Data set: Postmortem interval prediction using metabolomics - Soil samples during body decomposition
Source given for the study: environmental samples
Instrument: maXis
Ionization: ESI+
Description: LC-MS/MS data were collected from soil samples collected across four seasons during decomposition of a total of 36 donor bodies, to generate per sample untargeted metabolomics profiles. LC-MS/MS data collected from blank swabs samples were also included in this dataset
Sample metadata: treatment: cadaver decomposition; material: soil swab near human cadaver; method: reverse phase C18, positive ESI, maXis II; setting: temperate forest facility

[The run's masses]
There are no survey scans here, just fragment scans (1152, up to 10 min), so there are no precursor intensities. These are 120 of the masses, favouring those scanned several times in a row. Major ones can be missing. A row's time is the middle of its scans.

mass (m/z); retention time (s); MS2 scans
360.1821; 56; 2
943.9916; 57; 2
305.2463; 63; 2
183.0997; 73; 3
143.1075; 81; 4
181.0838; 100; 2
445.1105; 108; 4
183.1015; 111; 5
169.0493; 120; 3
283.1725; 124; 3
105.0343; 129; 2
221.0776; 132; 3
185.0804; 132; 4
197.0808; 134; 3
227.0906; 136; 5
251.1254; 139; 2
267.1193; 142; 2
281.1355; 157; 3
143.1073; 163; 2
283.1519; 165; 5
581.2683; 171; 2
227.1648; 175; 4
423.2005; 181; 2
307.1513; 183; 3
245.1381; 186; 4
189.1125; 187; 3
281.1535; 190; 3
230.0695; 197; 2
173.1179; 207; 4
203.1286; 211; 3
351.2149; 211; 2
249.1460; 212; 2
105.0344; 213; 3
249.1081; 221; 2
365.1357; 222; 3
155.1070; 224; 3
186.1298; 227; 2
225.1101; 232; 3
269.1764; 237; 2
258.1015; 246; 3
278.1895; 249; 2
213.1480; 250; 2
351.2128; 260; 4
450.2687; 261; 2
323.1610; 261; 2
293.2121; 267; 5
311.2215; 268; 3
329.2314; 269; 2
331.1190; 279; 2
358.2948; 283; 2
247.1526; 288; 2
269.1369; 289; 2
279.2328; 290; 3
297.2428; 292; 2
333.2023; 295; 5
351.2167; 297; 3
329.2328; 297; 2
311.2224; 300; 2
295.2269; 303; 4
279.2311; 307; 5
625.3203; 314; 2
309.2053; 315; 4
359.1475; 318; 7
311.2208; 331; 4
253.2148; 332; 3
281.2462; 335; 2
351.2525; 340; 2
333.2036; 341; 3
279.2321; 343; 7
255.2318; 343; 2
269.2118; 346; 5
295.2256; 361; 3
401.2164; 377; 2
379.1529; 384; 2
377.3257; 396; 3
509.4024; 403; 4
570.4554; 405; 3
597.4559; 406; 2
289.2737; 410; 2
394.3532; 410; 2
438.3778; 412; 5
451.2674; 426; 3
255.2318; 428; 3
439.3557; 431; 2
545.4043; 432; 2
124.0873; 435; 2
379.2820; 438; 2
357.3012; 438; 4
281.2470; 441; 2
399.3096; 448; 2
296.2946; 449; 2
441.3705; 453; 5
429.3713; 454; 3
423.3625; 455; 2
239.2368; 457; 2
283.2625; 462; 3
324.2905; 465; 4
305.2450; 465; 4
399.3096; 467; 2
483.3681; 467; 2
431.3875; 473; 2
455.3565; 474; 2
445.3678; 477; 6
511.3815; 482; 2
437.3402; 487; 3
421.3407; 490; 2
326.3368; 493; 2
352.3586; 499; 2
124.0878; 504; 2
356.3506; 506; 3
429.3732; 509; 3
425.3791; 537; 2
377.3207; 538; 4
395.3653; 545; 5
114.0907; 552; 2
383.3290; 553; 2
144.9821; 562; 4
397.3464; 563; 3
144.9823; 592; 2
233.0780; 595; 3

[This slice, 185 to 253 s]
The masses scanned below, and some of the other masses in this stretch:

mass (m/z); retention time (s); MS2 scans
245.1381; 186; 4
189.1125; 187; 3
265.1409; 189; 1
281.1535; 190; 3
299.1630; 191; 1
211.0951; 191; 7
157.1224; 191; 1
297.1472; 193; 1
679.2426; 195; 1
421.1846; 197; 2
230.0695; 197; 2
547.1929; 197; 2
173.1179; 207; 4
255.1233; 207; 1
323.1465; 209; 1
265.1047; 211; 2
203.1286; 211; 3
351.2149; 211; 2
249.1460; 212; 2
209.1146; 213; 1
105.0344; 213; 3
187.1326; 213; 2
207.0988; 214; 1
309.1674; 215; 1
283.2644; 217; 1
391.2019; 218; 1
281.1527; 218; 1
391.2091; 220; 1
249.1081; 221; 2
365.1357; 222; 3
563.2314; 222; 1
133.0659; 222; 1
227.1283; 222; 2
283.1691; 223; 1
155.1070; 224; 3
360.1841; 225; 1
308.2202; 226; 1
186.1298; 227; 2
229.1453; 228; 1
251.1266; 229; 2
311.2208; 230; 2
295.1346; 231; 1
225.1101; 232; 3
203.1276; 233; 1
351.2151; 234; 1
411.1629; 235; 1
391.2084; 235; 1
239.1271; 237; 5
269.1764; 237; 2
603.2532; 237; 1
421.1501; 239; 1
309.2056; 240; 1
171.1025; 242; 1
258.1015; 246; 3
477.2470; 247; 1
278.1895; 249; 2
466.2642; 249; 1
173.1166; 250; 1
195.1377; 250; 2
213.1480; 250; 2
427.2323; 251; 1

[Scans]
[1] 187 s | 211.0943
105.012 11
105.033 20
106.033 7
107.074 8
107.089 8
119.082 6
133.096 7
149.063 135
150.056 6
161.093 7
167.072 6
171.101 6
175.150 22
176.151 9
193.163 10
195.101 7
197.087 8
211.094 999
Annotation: Ion formula C11H15O4+; adduct and structure open. This scan alone may not settle the call.

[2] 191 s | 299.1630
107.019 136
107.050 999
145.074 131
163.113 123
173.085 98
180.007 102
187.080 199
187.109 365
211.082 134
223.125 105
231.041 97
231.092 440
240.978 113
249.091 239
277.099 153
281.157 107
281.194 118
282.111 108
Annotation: Best ion formula, uncertain: C19H23O3+. Much of the strong signal is not assigned to this ion.

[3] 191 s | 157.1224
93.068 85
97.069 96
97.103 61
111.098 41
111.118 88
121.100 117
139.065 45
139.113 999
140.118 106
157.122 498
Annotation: Ion C9H17O2+, likely [M+H]+ of C9H16O2; structure open. Likely class: Lactones.
Possible structures for C9H16O2 [M+H]+ (probability): Delta-nonalactone, CCCCC1CCCC(=O)O1, p=0.13; -Nonanolactone, CCCCCC1CCC(=O)O1, p=0.07; 3-Methyl-4-octanolide, CCCCC1OC(=O)CC1C, p=0.06; other, p=0.74
Assigned peaks: 93.068 = C7H9+; 97.103 = C7H13+ (loss of C2H4O2); 111.118 = C8H15+ (loss of CH2O2); 121.100 = C9H13+ (loss of 2 H2O); 139.113 = C9H15O+ (loss of H2O); 157.122 = C9H17O2+ (precursor)

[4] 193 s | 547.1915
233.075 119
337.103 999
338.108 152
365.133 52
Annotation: Tentative formulas, best first: C26H31N2O11+ 0.13.

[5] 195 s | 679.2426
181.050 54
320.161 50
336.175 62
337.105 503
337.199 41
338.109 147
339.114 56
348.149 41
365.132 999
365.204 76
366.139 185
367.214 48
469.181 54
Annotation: No annotation.

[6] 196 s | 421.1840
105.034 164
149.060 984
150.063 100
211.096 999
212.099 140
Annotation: Ion formula C22H29O8+; adduct and structure open. Likely class: Benzene and substituted derivatives.
Assigned peaks: 105.034 = C7H5O+; 149.060 = C9H9O2+; 211.096 = C11H15O4+

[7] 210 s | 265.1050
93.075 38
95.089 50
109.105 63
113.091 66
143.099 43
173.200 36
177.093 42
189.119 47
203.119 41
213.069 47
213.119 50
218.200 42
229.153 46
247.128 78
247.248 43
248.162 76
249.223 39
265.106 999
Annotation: Best ion formula, uncertain: C12H18NaO5+. This ion alone may not settle the call.

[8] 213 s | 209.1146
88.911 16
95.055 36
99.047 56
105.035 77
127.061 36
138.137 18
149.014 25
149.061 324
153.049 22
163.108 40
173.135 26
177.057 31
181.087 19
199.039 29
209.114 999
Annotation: Neutral losses: CH2O2 to 163.108. Tentative formulas, best first: C12H17O3+ 0.18.

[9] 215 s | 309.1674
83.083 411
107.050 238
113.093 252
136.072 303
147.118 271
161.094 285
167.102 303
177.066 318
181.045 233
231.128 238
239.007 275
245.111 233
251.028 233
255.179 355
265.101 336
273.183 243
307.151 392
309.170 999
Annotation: Neutral losses: C6H10O5 to 147.118.

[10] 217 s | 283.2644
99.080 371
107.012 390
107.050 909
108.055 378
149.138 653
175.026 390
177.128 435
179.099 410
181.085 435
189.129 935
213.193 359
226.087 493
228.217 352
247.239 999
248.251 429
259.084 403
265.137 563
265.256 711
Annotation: Best ion formula, uncertain: C18H35O2+. This scan alone may not settle the call. Much of the strong signal is not assigned to this ion.

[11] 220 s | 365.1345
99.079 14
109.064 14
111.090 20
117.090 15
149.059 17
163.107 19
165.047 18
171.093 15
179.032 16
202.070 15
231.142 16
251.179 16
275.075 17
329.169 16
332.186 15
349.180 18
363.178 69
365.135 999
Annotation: Ion formula C20H22NaO5+; adduct and structure open. This ion alone may not settle the call.

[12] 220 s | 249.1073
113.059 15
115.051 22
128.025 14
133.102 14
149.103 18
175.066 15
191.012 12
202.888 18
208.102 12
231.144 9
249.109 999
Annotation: Ion formula C12H18NaO4+; adduct and structure open. This ion alone may not settle the call.

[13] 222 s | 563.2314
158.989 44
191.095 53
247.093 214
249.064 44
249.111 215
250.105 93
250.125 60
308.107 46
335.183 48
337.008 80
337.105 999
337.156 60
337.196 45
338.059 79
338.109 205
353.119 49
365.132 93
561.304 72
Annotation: Formula only (level 4): C32H32F2N2O5, [M+H]+.
Assigned peaks: 249.064 = C15H9N2O2+

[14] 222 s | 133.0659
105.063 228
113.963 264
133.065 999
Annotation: Best ion formula, uncertain: C9H9O+. Possibly formed in the source.

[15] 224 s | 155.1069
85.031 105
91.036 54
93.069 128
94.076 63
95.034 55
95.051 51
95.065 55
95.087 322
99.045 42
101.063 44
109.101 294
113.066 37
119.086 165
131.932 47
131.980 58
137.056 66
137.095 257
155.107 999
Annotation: Ion C9H15O2+, likely [M+H]+ of C9H14O2; structure open. Likely class: Lactones.
Possible structures for C9H14O2 [M+H]+ (probability): Octahydrocoumarin, trans-(-)-, O=C1CCC2CCCCC2O1, p=0.33; 5-pent-1-enyloxolan-2-one, CCCC=CC1CCC(=O)O1, p=0.18; 5-(3-methylbut-1-enyl)oxolan-2-one, CC(C)C=CC1CCC(=O)O1, p=0.05; 5-(2,2-dimethylcyclopropyl)oxolan-2-one, CC1(C)CC1C1CCC(=O)O1, p=0.03; other, p=0.41
Assigned peaks: 93.069 = C7H9+ (loss of C2H6O2); 95.051 = C6H7O+ (loss of C3H8O); 95.087 = C7H11+ (loss of C2H4O2); 99.045 = C5H7O2+ (loss of C4H8); 109.101 = C8H13+ (loss of CH2O2); 119.086 = C9H11+ (loss of 2 H2O); 137.095 = C9H13O+ (loss of H2O); 155.107 = C9H15O2+ (precursor)

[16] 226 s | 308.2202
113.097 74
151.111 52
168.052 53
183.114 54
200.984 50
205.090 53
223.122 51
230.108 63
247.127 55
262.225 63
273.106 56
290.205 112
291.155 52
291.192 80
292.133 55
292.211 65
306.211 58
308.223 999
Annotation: Best ion formula, uncertain: C18H30NO3+. This scan alone may not settle the call.

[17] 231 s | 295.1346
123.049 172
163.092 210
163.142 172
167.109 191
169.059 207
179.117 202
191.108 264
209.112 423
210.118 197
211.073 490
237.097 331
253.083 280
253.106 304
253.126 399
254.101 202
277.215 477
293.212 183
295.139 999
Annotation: Neutral losses: C2H2O to 253.126, C5H8O4 to 163.092. Fragments with one fitting formula: 163.142 C7H19N2O2+.

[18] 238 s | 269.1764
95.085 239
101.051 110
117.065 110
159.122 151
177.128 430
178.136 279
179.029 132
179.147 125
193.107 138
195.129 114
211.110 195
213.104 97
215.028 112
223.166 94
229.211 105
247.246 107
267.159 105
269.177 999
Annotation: Ion formula C15H25O4+; adduct and structure open. This scan alone may not settle the call.

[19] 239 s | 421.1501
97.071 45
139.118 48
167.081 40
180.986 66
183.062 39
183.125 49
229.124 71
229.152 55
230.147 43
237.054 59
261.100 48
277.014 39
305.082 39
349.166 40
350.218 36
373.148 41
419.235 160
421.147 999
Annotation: Neutral losses: CH4S to 373.148.

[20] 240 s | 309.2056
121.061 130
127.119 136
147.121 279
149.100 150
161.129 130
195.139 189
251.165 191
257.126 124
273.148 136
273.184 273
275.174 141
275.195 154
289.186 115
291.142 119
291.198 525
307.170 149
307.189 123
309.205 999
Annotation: Ion formula C18H29O4+; adduct and structure open.

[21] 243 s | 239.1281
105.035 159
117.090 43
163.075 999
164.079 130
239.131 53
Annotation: Ion C13H19O4+, likely [M+H]+ of C13H18O4; structure open. Likely class: Benzene and substituted derivatives.
Assigned peaks: 105.035 = C7H5O+; 117.090 = C6H13O2+; 163.075 = C10H11O2+ (loss of C3H8O2)

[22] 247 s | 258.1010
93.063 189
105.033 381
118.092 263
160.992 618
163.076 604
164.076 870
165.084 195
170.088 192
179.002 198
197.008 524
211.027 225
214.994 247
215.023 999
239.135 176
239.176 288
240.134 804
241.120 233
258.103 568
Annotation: Unknown.

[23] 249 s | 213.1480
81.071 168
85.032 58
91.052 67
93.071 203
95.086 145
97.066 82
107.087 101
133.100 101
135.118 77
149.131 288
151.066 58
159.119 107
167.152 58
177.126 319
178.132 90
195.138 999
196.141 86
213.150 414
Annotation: Ion C12H21O3+, likely [M+H]+ of C12H20O3; structure open.
Possible structures (probability): Dodecanedioic acid, O=C(O)CCCCCCCCCCC(=O)O as [M+H-H2O]+, p=0.17; oxacyclotridecane-2,9-dione, O=C1CCCCCCC(=O)OCCCC1 as [M+H]+, p=0.05; other, p=0.78
Assigned peaks: 81.071 = C6H9+; 93.071 = C7H9+; 95.086 = C7H11+; 97.066 = C6H9O+; 107.087 = C8H11+; 133.100 = C10H13+; 135.118 = C10H15+ (loss of C2H6O3); 149.131 = C11H17+ (loss of CH2O2 + H2O); 159.119 = C12H15+ (loss of 3 H2O); 177.126 = C12H17O+ (loss of 2 H2O); 195.138 = C12H19O2+ (loss of H2O); 213.150 = C12H21O3+ (precursor)

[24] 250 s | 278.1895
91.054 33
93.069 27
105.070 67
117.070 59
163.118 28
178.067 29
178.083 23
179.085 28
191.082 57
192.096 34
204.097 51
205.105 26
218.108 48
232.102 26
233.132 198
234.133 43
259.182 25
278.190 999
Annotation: Ion formula C20H24N+; adduct and structure open. Likely class: Dibenzocycloheptenes.
Assigned peaks: 91.054 = C7H7+; 93.069 = C7H9+; 105.070 = C8H9+; 117.070 = C9H9+; 178.067 = C13H8N+; 179.085 = C14H11+ (loss of C6H13N); 233.132 = C18H17+ (loss of C2H7N); 278.190 = C20H24N+ (precursor)

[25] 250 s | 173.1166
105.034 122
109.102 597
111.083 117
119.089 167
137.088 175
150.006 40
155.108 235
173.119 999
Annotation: Ion C9H17O3+, likely [M+H]+ of C9H16O3; structure open. This scan alone may not settle the call.
Assigned peaks: 109.102 = C8H13+ (loss of CH2O2 + H2O); 155.108 = C9H15O2+ (loss of H2O); 173.119 = C9H17O3+ (precursor)

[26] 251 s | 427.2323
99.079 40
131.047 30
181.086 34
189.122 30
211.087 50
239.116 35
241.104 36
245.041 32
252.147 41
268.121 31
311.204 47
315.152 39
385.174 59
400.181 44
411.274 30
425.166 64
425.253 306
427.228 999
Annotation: Ion formula C20H36NaO8+; adduct and structure open. This ion alone may not settle the call.

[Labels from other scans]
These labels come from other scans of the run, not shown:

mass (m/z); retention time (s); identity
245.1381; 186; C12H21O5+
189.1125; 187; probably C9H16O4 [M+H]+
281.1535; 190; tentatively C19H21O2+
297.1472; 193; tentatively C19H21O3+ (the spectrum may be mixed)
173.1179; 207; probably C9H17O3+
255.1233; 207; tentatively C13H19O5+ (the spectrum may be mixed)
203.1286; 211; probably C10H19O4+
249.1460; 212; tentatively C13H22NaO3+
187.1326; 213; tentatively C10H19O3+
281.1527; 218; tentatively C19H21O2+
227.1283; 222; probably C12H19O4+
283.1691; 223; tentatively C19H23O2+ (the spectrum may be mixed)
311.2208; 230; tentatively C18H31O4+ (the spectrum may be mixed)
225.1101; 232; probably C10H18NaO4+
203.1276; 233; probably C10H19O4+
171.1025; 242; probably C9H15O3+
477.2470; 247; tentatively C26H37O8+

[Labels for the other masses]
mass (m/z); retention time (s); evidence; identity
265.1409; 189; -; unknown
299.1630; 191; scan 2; tentatively C19H23O3+ (the spectrum may be mixed)
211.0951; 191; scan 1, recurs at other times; probably C11H15O4+ (perhaps background, or a peak's tail)
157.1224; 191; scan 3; probably C9H16O2 [M+H]+
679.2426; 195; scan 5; unknown
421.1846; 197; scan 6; C22H29O8+
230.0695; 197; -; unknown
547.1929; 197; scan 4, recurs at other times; unknown (perhaps background, or a peak's tail)
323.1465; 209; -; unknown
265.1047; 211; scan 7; tentatively C12H18NaO5+
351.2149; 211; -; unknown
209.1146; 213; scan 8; unknown
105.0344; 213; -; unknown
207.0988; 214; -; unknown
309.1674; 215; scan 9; unknown
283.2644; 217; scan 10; tentatively C18H35O2+ (the spectrum may be mixed)
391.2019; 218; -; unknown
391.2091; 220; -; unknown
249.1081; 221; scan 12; probably C12H18NaO4+
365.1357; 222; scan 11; probably C20H22NaO5+
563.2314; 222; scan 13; probably C32H32F2N2O5 [M+H]+
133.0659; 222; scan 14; tentatively C9H9O+
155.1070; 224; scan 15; probably C9H14O2 [M+H]+
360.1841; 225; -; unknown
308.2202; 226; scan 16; tentatively C18H30NO3+
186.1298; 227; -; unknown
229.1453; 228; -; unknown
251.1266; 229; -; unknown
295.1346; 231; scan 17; unknown
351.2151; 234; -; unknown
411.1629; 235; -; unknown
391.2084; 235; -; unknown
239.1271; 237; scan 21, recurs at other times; probably C13H18O4 [M+H]+ (perhaps background, or a peak's tail)
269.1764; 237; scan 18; probably C15H25O4+
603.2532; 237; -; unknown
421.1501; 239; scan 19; unknown
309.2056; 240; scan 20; probably C18H29O4+
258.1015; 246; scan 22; unknown
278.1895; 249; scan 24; C20H24N+
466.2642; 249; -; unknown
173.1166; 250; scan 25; probably C9H16O3 [M+H]+
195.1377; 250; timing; probably [M+H-H2O]+ of the molecule that gives 213.1480 (C12H20O3)
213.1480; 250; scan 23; probably C12H20O3 [M+H]+
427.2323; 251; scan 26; probably C20H36NaO8+

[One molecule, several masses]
- At 250 s, 2 masses probably come from one molecule, C12H20O3: 213.1480 [M+H]+ and 195.1377 [M+H-H2O]+.